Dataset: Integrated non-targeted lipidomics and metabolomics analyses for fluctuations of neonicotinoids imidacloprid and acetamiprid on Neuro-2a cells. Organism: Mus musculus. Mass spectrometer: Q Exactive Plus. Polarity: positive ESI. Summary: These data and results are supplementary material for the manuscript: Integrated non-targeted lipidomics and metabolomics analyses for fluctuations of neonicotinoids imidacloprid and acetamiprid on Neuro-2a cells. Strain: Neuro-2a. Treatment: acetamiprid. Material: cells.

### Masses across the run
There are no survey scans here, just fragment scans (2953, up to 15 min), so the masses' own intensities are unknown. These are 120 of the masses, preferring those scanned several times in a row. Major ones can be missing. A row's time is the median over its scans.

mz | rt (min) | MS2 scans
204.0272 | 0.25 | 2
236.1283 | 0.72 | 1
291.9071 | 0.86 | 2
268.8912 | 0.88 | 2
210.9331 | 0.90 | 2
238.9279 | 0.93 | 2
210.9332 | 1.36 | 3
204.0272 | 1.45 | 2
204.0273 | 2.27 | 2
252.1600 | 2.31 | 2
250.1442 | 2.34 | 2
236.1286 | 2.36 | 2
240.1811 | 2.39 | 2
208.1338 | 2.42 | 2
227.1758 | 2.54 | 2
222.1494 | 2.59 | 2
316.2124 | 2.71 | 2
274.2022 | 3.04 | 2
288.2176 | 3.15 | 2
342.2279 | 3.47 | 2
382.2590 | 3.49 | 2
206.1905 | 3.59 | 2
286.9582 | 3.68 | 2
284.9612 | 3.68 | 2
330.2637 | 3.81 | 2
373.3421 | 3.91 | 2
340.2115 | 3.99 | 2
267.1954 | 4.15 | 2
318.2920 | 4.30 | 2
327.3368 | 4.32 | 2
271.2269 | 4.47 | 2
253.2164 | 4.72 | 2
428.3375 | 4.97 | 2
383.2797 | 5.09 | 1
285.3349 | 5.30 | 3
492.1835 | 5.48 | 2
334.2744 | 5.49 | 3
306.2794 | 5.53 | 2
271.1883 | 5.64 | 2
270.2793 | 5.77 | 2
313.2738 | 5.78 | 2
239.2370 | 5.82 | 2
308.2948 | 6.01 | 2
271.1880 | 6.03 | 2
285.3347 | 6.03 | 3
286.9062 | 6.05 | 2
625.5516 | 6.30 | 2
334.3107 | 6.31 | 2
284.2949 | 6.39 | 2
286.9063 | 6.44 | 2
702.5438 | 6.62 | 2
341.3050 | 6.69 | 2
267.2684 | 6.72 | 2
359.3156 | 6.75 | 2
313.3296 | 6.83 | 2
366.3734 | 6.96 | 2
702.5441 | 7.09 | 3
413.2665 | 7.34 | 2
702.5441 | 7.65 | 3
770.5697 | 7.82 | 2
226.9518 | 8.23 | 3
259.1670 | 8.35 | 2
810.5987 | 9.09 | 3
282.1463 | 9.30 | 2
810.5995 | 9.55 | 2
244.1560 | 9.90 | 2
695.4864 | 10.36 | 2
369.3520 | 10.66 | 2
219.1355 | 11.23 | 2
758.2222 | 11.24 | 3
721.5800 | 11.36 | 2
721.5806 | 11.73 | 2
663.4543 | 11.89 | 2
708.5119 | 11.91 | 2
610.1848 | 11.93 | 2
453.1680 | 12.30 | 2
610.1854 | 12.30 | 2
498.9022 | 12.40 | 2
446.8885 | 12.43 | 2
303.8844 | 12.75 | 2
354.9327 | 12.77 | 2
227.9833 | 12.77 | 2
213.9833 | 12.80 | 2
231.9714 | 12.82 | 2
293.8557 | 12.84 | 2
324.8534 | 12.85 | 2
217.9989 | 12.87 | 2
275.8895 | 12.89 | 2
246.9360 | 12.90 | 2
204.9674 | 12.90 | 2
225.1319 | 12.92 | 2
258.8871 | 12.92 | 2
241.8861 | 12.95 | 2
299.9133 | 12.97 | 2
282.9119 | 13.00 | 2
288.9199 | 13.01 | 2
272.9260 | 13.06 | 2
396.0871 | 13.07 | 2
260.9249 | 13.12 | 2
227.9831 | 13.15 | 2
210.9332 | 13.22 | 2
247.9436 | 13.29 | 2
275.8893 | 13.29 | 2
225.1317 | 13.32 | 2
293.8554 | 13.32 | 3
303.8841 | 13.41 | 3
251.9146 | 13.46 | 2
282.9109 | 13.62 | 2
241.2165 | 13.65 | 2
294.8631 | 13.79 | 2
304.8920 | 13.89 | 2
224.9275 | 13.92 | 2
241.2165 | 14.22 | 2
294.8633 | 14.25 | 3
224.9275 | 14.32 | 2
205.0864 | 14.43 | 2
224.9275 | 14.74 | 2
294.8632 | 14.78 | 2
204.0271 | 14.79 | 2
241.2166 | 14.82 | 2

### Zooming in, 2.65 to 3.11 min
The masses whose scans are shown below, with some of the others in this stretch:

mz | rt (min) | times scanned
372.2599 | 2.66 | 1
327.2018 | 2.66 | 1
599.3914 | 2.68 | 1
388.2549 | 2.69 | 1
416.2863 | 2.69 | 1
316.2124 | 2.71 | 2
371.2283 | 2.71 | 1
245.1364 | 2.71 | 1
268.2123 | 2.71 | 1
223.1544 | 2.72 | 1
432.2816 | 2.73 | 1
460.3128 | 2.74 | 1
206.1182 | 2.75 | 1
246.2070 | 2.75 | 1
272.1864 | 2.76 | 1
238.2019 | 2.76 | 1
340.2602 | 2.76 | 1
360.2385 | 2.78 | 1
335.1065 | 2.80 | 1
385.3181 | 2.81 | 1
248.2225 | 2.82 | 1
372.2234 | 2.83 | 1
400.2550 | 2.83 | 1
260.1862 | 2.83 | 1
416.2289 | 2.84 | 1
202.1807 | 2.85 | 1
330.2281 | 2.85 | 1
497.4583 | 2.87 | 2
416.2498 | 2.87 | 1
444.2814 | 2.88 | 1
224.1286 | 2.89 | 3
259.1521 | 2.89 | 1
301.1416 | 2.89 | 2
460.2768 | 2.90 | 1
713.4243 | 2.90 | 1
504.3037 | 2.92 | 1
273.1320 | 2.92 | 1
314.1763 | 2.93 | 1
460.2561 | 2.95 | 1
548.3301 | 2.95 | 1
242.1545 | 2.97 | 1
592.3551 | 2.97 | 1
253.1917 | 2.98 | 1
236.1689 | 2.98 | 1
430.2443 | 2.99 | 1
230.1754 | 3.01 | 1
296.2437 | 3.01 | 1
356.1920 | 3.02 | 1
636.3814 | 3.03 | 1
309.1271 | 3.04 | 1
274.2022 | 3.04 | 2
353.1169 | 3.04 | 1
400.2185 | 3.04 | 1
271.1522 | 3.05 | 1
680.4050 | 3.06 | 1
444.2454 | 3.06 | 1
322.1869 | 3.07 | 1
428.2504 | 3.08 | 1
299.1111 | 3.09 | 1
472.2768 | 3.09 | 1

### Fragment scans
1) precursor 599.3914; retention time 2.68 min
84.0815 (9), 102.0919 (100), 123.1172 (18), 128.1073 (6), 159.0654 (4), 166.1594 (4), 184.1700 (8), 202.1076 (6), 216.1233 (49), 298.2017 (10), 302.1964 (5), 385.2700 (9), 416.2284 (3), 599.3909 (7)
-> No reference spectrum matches. Ranked ion formulas (unconfirmed): C31H55N2O9+, score 0.18. Fragments with one fitting formula: 123.1172 C9H15+, 102.0919 C5H12NO+, 84.0815 C5H10N+.

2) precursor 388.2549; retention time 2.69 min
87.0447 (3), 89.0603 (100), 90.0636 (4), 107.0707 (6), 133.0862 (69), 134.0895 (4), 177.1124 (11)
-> C16H34O9, seen as [M+NH4]+; assigned to Octaethylene glycol, OCCOCCOCCOCCOCCOCCOCCOCCO. Likely class: Organooxygen compounds.
Ranked candidates for C16H34O9 [M+NH4]+:
Octaethylene glycol, OCCOCCOCCOCCOCCOCCOCCOCCO 91%
something else 9%
Annotated peaks:
177.1124 = C8H17O4+ (*CCOCCOCCOCCO)
133.0862 = C6H13O3+ (*CCOCCOCCO)
107.0707 = C4H11O3+ (*OCCOCCO)
89.0603 = C4H9O2+ (*CCOCCO)

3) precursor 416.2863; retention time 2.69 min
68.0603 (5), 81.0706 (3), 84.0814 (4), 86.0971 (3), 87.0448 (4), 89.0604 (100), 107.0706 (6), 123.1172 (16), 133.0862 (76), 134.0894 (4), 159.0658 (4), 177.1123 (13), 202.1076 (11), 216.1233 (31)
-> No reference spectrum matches. No formula scored well. Fragments with one fitting formula: 123.1172 C9H15+, 107.0706 C4H11O3+, 89.0604 C4H9O2+. Commonly read as 89.0604 (polyethylene glycol unit), though other structures fit.

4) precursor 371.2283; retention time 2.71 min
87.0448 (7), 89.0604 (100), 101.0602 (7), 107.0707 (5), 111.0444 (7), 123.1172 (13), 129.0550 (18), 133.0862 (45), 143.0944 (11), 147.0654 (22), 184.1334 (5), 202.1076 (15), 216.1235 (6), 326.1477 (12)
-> Tentatively Octaethylene glycol, OCCOCCOCCOCCOCCOCCOCCOCCO (C16H34O9, [M+H]+). This ion alone may not settle the call.
Annotated peaks:
147.0654 = C6H11O4+
133.0862 = C6H13O3+
129.0550 = C6H9O3+
123.1172 = C9H15+
111.0444 = C6H7O2+
107.0707 = C4H11O3+
101.0602 = C5H9O2+
89.0604 = C4H9O2+
87.0448 = C4H7O2+

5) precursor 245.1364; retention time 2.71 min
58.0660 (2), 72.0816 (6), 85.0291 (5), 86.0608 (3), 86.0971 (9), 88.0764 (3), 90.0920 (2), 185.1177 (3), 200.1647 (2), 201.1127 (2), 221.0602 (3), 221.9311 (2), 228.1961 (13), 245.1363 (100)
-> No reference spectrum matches. No formula scored well. Fragments with one fitting formula: 90.0920 C4H12NO+, 88.0764 C4H10NO+, 86.0971 C5H12N+, 86.0608 C4H8NO+, 72.0816 C4H10N+, 58.0660 C3H8N+. Commonly read as 86.0971 (leucine or isoleucine immonium), though other structures fit.

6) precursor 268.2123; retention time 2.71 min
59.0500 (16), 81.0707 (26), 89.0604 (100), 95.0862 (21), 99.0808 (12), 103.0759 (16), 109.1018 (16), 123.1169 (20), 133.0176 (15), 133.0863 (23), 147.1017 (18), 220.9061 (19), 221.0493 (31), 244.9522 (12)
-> Ion formula probably C12H30NO5+. This spectrum alone may not be enough to confirm it.
Annotated peaks:
147.1017 = C7H15O3+
133.0863 = C6H13O3+
123.1169 = C9H15+
109.1018 = C8H13+
103.0759 = C5H11O2+
99.0808 = C6H11O+
95.0862 = C7H11+
89.0604 = C4H9O2+
81.0707 = C6H9+
59.0500 = C3H7O+

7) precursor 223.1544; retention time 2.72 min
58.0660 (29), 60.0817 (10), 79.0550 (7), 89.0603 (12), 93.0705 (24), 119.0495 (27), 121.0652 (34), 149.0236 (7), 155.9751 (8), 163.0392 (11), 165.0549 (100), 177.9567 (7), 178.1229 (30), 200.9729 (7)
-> Ion formula probably C10H23O5+. Much of the strong signal is not assigned to this ion.

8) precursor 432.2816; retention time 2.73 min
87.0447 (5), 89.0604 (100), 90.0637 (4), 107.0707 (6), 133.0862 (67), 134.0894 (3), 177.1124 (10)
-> Likely Nonaethylene glycol, OCCOCCOCCOCCOCCOCCOCCOCCOCCO (C18H38O10, [M+NH4]+). Likely class: Organooxygen compounds.
Ranked candidates for C18H38O10 [M+NH4]+:
Nonaethylene glycol, OCCOCCOCCOCCOCCOCCOCCOCCOCCO 86%
something else 14%
Annotated peaks:
177.1124 = C8H17O4+ (*CCOCCOCCOCCO)
133.0862 = C6H13O3+ (*CCOCCOCCO)
107.0707 = C4H11O3+ (*OCCOCCO)
89.0604 = C4H9O2+ (*CCOCCO)
87.0447 = C4H7O2+

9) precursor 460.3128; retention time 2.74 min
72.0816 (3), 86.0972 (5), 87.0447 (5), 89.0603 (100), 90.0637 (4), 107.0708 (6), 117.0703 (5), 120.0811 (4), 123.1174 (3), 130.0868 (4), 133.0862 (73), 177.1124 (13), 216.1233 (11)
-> Ion C20H46NO10+, likely [M+NH4]+ of C20H42O10; structure open. Likely class: Organooxygen compounds.
Annotated peaks:
216.1233 = C10H18NO4+
177.1124 = C8H17O4+
133.0862 = C6H13O3+
117.0703 = C9H9+
107.0708 = C4H11O3+
89.0603 = C4H9O2+
87.0447 = C4H7O2+

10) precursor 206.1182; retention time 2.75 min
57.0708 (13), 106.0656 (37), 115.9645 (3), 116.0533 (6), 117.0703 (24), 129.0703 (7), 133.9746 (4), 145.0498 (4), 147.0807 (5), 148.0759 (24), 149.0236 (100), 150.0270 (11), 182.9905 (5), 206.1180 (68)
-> Ion formula probably C12H16NO2+.

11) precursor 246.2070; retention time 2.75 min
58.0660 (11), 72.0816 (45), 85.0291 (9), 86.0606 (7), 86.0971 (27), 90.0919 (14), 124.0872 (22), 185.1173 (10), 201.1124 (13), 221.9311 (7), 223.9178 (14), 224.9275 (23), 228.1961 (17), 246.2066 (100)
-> Ion formula probably C13H28NO3+.
Annotated peaks:
246.2066 = C13H28NO3+ precursor
228.1961 = C13H26NO2+ loss of H2O
90.0919 = C4H12NO+ loss of C9H16O2
86.0971 = C5H12N+ loss of C8H16O3
86.0606 = C4H8NO+ loss of C9H20O2
85.0291 = C4H5O2+
72.0816 = C4H10N+ loss of C9H18O3
58.0660 = C3H8N+ loss of C10H20O3

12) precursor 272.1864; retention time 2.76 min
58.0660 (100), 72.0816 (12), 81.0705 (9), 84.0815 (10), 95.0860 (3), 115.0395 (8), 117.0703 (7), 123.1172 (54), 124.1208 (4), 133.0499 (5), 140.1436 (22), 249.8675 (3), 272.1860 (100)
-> Ion C14H26NO4+, likely [M+H]+ of C14H25NO4; structure open. Likely class: Fatty Acyls.
Ranked candidates for C14H25NO4 [M+H]+:
COC(=O)CCC(=O)OC1CC(C)(C)NC(C)(C)C1 25%
CC1(C)CC(OC(=O)CCCC(=O)O)CC(C)(C)N1 23%
CC(CC(=O)OC1CC(C)(C)NC(C)(C)C1)C(=O)O 4%
something else 48%
Annotated peaks:
272.1860 = C14H26NO4+ precursor
140.1436 = C9H18N+ loss of C5H8O4
133.0499 = C5H9O4+ loss of C9H17N
123.1172 = C9H15+ loss of C5H11NO4
117.0703 = C9H9+
115.0395 = C5H7O3+ loss of C9H19NO
84.0815 = C5H10N+ loss of C9H16O4
81.0705 = C6H9+ loss of C8H17NO4
72.0816 = C4H10N+
58.0660 = C3H8N+

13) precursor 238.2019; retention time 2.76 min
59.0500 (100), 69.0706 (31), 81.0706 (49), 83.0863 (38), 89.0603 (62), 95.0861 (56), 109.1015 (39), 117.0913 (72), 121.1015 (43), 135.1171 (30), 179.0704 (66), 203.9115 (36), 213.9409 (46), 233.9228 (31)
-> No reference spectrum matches. No formula scored well.

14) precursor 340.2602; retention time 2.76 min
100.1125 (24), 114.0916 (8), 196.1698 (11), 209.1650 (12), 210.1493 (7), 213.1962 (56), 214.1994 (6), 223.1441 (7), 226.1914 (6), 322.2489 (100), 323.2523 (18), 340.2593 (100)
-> Ion C18H34N3O3+, likely [M+H]+ of C18H33N3O3; structure open.
Ranked candidates for C18H33N3O3 [M+H]+:
O=C1CCCCCNC(=O)CCCCC(=O)NCCCCCCN1 (in silico) 17%
O=C1CCCCCNC(=O)CCCCCNC(=O)CCCCCN1 12%
something else 71%
Annotated peaks:
340.2593 = C18H34N3O3+ precursor
322.2489 = C18H32N3O2+ loss of H2O
226.1914 = C12H24N3O+ loss of C6H10O2
223.1441 = C12H19N2O2+ loss of C6H15NO
213.1962 = C12H25N2O+ loss of C6H9NO2
210.1493 = C12H20NO2+ loss of C6H14N2O
209.1650 = C12H21N2O+ loss of C6H13NO2
196.1698 = C12H22NO+ loss of C6H12N2O2
114.0916 = C6H12NO+
100.1125 = C6H14N+

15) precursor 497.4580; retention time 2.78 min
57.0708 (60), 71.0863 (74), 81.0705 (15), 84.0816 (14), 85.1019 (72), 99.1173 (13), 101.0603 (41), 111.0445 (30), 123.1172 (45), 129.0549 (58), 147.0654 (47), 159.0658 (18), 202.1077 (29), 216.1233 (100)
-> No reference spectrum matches. No formula scored well. Fragments with one fitting formula: 123.1172 C9H15+, 111.0445 C6H7O2+, 101.0603 C5H9O2+, 99.1173 C7H15+, 85.1019 C6H13+, 84.0816 C5H10N+, 81.0705 C6H9+, 71.0863 C5H11+, 57.0708 C4H9+.

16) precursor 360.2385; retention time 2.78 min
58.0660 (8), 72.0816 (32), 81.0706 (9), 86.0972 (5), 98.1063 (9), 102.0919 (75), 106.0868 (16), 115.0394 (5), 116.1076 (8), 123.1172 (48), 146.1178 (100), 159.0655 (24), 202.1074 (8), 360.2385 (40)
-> Ion C18H34NO6+, likely [M+H]+ of C18H33NO6; structure open.
Ranked candidates for C18H33NO6 [M+H]+:
COC(=O)CCC(=O)OC1CC(C)(C)N(OCC(C)(C)O)C(C)(C)C1 4%
CC(C)(O)CON1C(C)(C)CC(OC(=O)CCCC(=O)O)CC1(C)C 3%
CC1(C)CC(O)CC(C)(C)N1CCOCCOC(=O)CCCC(=O)O (in silico) 3%
something else 90%
Annotated peaks:
360.2385 = C18H34NO6+ precursor
202.1074 = C9H16NO4+ loss of C9H18O2
159.0655 = C7H11O4+
146.1178 = C7H16NO2+
123.1172 = C9H15+
116.1076 = C6H14NO+
115.0394 = C5H7O3+
106.0868 = C4H12NO2+
102.0919 = C5H12NO+
86.0972 = C5H12N+
81.0706 = C6H9+
72.0816 = C4H10N+
58.0660 = C3H8N+

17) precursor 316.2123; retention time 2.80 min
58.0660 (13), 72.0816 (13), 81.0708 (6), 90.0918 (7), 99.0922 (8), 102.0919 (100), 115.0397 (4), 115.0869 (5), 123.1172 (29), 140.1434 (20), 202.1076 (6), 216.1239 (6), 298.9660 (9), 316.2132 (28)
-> Ion C16H30NO5+, likely [M+H]+ of C16H29NO5; structure open. Likely class: Fatty Acyls.
Ranked candidates for C16H29NO5 [M+H]+:
COC(=O)CCC(=O)OCCN1C(C)(C)CC(O)CC1(C)C 50%
C=C(CC(=O)OC)OOCCN1C(C)(C)CC(O)CC1(C)C 6%
something else 44%
Annotated peaks:
316.2132 = C16H30NO5+ precursor
216.1239 = C10H18NO4+ loss of C6H12O
202.1076 = C9H16NO4+ loss of C7H14O
140.1434 = C9H18N+ loss of C7H12O5
123.1172 = C9H15+ loss of C7H15NO5
115.0397 = C5H7O3+
102.0919 = C5H12NO+
90.0918 = C4H12NO+
81.0708 = C6H9+
72.0816 = C4H10N+
58.0660 = C3H8N+

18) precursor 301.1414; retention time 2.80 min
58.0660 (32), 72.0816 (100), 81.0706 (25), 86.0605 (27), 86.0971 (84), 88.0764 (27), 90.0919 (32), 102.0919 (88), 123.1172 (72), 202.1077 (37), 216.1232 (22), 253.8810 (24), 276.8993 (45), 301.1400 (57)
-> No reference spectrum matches. No formula scored well. Fragments with one fitting formula: 123.1172 C9H15+, 102.0919 C5H12NO+, 90.0919 C4H12NO+, 88.0764 C4H10NO+, 86.0971 C5H12N+, 86.0605 C4H8NO+, 81.0706 C6H9+, 72.0816 C4H10N+, 58.0660 C3H8N+. Commonly read as 86.0971 (leucine or isoleucine immonium), though other structures fit.

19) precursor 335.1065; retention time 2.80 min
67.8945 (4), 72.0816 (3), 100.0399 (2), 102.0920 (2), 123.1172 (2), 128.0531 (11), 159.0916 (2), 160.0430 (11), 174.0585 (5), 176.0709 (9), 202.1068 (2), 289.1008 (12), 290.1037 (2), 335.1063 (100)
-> C16H18N2O4S, [M+H]+: Penicillin G or an isomer (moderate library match). S1C2C(NC(=O)Cc3ccccc3)C(=O)N2C(C(=O)O)C1(C)C. Class: Carboxylic acids and derivatives.
Annotated peaks:
335.1063 = C16H19N2O4S+ precursor
289.1008 = C15H17N2O2S+ loss of CH2O2
176.0709 = C10H10NO2+ loss of C6H9NO2S
174.0585 = C7H12NO2S+ loss of C9H7NO2
160.0430 = C6H10NO2S+ loss of C10H9NO2
159.0916 = C10H11N2+ loss of C6H8O4S
128.0531 = C6H10NS+
100.0399 = C4H6NO2+

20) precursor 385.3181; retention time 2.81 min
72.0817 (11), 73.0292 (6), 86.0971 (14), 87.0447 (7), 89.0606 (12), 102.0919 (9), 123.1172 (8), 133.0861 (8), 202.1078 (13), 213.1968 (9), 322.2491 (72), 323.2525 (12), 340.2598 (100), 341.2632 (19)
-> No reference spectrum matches. Ranked ion formulas (unconfirmed): C20H41N4O3+, score 0.17. Fragments with one fitting formula: 123.1172 C9H15+, 102.0919 C5H12NO+, 89.0606 C4H9O2+, 87.0447 C4H7O2+, 86.0971 C5H12N+, 73.0292 C3H5O2+, 72.0817 C4H10N+.

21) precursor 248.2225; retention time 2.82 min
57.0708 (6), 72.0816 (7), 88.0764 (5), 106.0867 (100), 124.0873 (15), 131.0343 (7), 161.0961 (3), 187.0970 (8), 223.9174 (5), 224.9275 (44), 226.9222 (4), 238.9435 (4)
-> Ion C13H30NO3+, likely [M+H]+ of C13H29NO3; structure open. Likely class: Organonitrogen compounds. This scan alone may not settle the call.
Annotated peaks:
106.0867 = C4H12NO2+ loss of C9H18O
88.0764 = C4H10NO+ loss of C9H20O2
72.0816 = C4H10N+ loss of C9H20O3
57.0708 = C4H9+ loss of C9H21NO3

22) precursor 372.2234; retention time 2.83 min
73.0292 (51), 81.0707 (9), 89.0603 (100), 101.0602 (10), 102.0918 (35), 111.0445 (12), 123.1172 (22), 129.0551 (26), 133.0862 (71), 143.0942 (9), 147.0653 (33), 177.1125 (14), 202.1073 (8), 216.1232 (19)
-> Ion formula probably C15H34NO9+. This scan alone may not settle the call.
Annotated peaks:
202.1073 = C9H16NO4+
177.1125 = C8H17O4+ loss of C7H17NO5
147.0653 = C6H11O4+
133.0862 = C6H13O3+
129.0551 = C6H9O3+
123.1172 = C9H15+
111.0445 = C6H7O2+
101.0602 = C5H9O2+
89.0603 = C4H9O2+
81.0707 = C6H9+
73.0292 = C3H5O2+

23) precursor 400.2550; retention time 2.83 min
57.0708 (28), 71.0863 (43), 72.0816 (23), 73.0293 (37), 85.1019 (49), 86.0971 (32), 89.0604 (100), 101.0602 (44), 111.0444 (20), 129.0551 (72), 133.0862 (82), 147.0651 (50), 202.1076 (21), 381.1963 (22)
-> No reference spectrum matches. Ranked ion formulas (unconfirmed): C17H38NO9+, score 0.49. Fragments with one fitting formula: 101.0602 C5H9O2+, 89.0604 C4H9O2+, 86.0971 C5H12N+, 85.1019 C6H13+, 73.0293 C3H5O2+, 72.0816 C4H10N+, 71.0863 C5H11+, 57.0708 C4H9+. Commonly read as 89.0604 (polyethylene glycol unit), 86.0971 (leucine or isoleucine immonium), though other structures fit.

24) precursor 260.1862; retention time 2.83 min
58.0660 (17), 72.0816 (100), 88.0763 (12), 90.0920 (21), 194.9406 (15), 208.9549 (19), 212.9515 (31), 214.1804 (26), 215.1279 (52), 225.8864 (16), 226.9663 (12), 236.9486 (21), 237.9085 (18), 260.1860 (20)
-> Ion formula probably C13H26NO4+.
Annotated peaks:
260.1860 = C13H26NO4+ precursor
215.1279 = C11H19O4+ loss of C2H7N
214.1804 = C12H24NO2+ loss of CH2O2
90.0920 = C4H12NO+ loss of C9H14O3
88.0763 = C4H10NO+ loss of C9H16O3
72.0816 = C4H10N+ loss of C9H16O4
58.0660 = C3H8N+

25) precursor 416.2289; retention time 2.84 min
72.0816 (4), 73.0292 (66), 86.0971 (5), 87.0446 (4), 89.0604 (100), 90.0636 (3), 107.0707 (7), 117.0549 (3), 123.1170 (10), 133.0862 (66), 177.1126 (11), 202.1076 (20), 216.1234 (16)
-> Ion C20H34NO8+, likely [M+H]+ of C20H33NO8; structure open. This scan alone may not settle the call.
Annotated peaks:
216.1234 = C10H18NO4+
202.1076 = C9H16NO4+
177.1126 = C8H17O4+
133.0862 = C6H13O3+
123.1170 = C9H15+
107.0707 = C4H11O3+
89.0604 = C4H9O2+
87.0446 = C4H7O2+
86.0971 = C5H12N+
73.0292 = C3H5O2+

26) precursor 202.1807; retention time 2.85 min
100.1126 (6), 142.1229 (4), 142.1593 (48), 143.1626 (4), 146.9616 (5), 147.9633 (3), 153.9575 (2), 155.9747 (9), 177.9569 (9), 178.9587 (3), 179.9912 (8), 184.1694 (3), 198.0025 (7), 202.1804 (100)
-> Ion formula C11H24NO2+; adduct and structure open.
Annotated peaks:
202.1804 = C11H24NO2+ precursor
184.1694 = C11H22NO+ loss of H2O
142.1593 = C9H20N+ loss of C2H4O2
142.1229 = C8H16NO+ loss of C3H8O
100.1126 = C6H14N+ loss of C5H10O2

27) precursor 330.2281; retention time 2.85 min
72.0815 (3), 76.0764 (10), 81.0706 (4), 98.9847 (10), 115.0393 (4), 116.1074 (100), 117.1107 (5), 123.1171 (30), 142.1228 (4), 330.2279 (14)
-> Ion C17H32NO5+, likely [M+H]+ of C17H31NO5; structure open. Likely class: Fatty Acyls.
Ranked candidates for C17H31NO5 [M+H]+:
COCCN1C(C)(C)CC(OC(=O)CCCC(=O)O)CC1(C)C (in silico) 9%
COCCN1C(C)(C)CC(OC(=O)CCC(=O)OC)CC1(C)C (in silico) 6%
something else 85%
Annotated peaks:
330.2279 = C17H32NO5+ precursor
142.1228 = C8H16NO+ loss of C9H16O4
123.1171 = C9H15+
116.1074 = C6H14NO+
76.0764 = C3H10NO+

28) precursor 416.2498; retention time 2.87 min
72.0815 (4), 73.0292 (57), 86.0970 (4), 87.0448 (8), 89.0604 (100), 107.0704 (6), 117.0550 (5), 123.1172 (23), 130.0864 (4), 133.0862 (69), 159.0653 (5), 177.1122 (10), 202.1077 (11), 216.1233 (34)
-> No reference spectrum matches. Ranked ion formulas (unconfirmed): C17H38NO10+, score 0.40. Fragments with one fitting formula: 123.1172 C9H15+, 117.0550 C5H9O3+, 107.0704 C4H11O3+, 89.0604 C4H9O2+, 87.0448 C4H7O2+, 73.0292 C3H5O2+. Commonly read as 89.0604 (polyethylene glycol unit), though other structures fit.

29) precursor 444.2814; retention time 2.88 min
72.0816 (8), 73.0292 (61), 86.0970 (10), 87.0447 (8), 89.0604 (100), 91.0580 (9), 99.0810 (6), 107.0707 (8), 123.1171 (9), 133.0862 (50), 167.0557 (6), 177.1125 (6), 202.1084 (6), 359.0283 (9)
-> Ion formula probably C19H42NO10+.
Ranked candidates for C19H38O10 [M+NH4]+:
CCOC(=O)CCOCCOCCOCCOCCOCCOCCOCCO 45%
something else 55%
Annotated peaks:
202.1084 = C9H16NO4+
177.1125 = C8H17O4+
167.0557 = C5H11O6+
133.0862 = C6H13O3+
123.1171 = C9H15+
107.0707 = C4H11O3+
99.0810 = C6H11O+
89.0604 = C4H9O2+
87.0447 = C4H7O2+
73.0292 = C3H5O2+

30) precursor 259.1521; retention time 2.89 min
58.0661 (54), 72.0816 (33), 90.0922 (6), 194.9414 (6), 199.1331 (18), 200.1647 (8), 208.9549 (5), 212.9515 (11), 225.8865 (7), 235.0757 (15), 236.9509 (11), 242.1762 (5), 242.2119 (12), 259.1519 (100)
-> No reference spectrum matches. No formula scored well. Fragments with one fitting formula: 90.0922 C4H12NO+, 72.0816 C4H10N+, 58.0661 C3H8N+.

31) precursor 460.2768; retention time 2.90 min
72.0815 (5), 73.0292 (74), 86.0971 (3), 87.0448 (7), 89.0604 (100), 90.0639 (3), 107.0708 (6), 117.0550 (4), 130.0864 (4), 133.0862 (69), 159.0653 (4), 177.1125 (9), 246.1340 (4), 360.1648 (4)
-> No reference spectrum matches. No formula scored well. Fragments with one fitting formula: 107.0708 C4H11O3+, 89.0604 C4H9O2+, 87.0448 C4H7O2+, 73.0292 C3H5O2+, 72.0815 C4H10N+. Commonly read as 89.0604 (polyethylene glycol unit), though other structures fit.

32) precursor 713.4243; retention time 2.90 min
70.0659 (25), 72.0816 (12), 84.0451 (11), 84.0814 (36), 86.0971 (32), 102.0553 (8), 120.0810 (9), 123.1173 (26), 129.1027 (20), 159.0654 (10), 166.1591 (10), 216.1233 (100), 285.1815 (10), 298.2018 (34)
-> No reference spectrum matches. No formula scored well. Fragments with one fitting formula: 166.1591 C11H20N+, 123.1173 C9H15+, 120.0810 C8H10N+, 102.0553 C4H8NO2+, 86.0971 C5H12N+, 84.0814 C5H10N+, 84.0451 C4H6NO+, 72.0816 C4H10N+, 70.0659 C4H8N+. Commonly read as 86.0971 (leucine or isoleucine immonium), 84.0814 (lysine or pipecolate immonium), 70.0659 (proline immonium), though other structures fit.

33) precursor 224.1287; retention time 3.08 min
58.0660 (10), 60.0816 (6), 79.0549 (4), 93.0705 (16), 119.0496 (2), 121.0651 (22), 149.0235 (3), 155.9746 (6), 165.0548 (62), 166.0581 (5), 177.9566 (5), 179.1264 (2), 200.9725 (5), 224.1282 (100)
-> Ion formula C12H18NO3+; adduct and structure open.
Annotated peaks:
224.1282 = C12H18NO3+ precursor
165.0548 = C9H9O3+ loss of C3H9N
121.0651 = C8H9O+ loss of C4H9NO2
93.0705 = C7H9+ loss of C5H9NO3
79.0549 = C6H7+ loss of C6H11NO3
60.0816 = C3H10N+ loss of C9H8O3
58.0660 = C3H8N+ loss of C9H10O3

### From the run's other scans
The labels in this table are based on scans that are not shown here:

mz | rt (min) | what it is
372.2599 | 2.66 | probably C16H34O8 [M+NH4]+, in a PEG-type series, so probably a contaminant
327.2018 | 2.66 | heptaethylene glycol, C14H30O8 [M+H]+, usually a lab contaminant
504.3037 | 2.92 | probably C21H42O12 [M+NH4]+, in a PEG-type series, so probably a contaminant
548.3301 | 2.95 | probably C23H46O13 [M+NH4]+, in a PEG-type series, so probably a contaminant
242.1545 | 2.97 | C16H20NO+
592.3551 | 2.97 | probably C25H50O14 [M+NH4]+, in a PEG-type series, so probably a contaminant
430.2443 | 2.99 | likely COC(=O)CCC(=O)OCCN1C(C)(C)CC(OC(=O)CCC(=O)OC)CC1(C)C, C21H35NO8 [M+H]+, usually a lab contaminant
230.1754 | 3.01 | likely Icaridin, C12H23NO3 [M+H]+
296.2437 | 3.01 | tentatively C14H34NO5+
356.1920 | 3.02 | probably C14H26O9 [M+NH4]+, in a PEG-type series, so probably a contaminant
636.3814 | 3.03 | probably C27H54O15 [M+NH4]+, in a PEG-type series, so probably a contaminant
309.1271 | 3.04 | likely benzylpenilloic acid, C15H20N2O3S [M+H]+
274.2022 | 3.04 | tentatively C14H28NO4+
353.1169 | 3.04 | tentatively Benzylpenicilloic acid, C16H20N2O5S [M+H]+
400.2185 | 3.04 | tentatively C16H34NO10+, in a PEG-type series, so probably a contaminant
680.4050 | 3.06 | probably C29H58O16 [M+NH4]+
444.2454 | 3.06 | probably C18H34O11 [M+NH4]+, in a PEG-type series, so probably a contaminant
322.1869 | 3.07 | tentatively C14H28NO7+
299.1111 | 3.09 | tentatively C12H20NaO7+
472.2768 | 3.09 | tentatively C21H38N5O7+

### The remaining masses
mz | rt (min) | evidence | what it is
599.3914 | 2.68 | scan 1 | unlabelled
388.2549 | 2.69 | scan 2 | Octaethylene glycol, C16H34O9 [M+NH4]+, usually a lab contaminant
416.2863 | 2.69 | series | likely an ethoxylated polymer, in a series 44.026 Da apart in neutral mass
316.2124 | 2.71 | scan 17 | probably C16H29NO5 [M+H]+
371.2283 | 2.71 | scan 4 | tentatively Octaethylene glycol, C16H34O9 [M+H]+, usually a lab contaminant
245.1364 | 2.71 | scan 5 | unlabelled
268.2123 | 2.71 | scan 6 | tentatively C12H30NO5+
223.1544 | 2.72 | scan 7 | tentatively C10H23O5+ (the spectrum may be mixed)
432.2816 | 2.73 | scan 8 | likely Nonaethylene glycol, C18H38O10 [M+NH4]+, usually a lab contaminant
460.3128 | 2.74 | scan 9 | probably C20H42O10 [M+NH4]+, in a PEG-type series, so probably a contaminant
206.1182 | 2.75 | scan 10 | tentatively C12H16NO2+
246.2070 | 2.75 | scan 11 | tentatively C13H28NO3+
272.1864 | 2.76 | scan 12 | probably C14H25NO4 [M+H]+
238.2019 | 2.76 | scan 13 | unlabelled
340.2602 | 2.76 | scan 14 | probably C18H33N3O3 [M+H]+
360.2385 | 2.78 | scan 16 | probably C18H33NO6 [M+H]+
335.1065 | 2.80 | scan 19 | tentatively Penicillin G or an isomer, C16H18N2O4S [M+H]+
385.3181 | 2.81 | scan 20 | unlabelled
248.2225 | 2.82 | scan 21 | probably C13H29NO3 [M+H]+
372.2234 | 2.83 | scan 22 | tentatively C15H34NO9+, in a PEG-type series, so probably a contaminant
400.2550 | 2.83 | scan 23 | unlabelled
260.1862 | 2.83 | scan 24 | tentatively C13H26NO4+
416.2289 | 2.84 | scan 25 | probably C20H33NO8 [M+H]+
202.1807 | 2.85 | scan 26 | C11H24NO2+
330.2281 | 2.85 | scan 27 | probably C17H31NO5 [M+H]+
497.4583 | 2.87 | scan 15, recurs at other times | unlabelled (perhaps background, or a peak's tail)
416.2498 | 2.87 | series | likely an ethoxylated polymer, in a series 44.026 Da apart in neutral mass
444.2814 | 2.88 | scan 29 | tentatively C19H42NO10+
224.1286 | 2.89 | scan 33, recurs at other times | C12H18NO3+ (perhaps background, or a peak's tail)
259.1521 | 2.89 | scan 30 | unlabelled
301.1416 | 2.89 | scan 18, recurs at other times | unlabelled (perhaps background, or a peak's tail)
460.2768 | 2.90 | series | likely an ethoxylated polymer, in a series 44.026 Da apart in neutral mass
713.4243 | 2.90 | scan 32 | unlabelled
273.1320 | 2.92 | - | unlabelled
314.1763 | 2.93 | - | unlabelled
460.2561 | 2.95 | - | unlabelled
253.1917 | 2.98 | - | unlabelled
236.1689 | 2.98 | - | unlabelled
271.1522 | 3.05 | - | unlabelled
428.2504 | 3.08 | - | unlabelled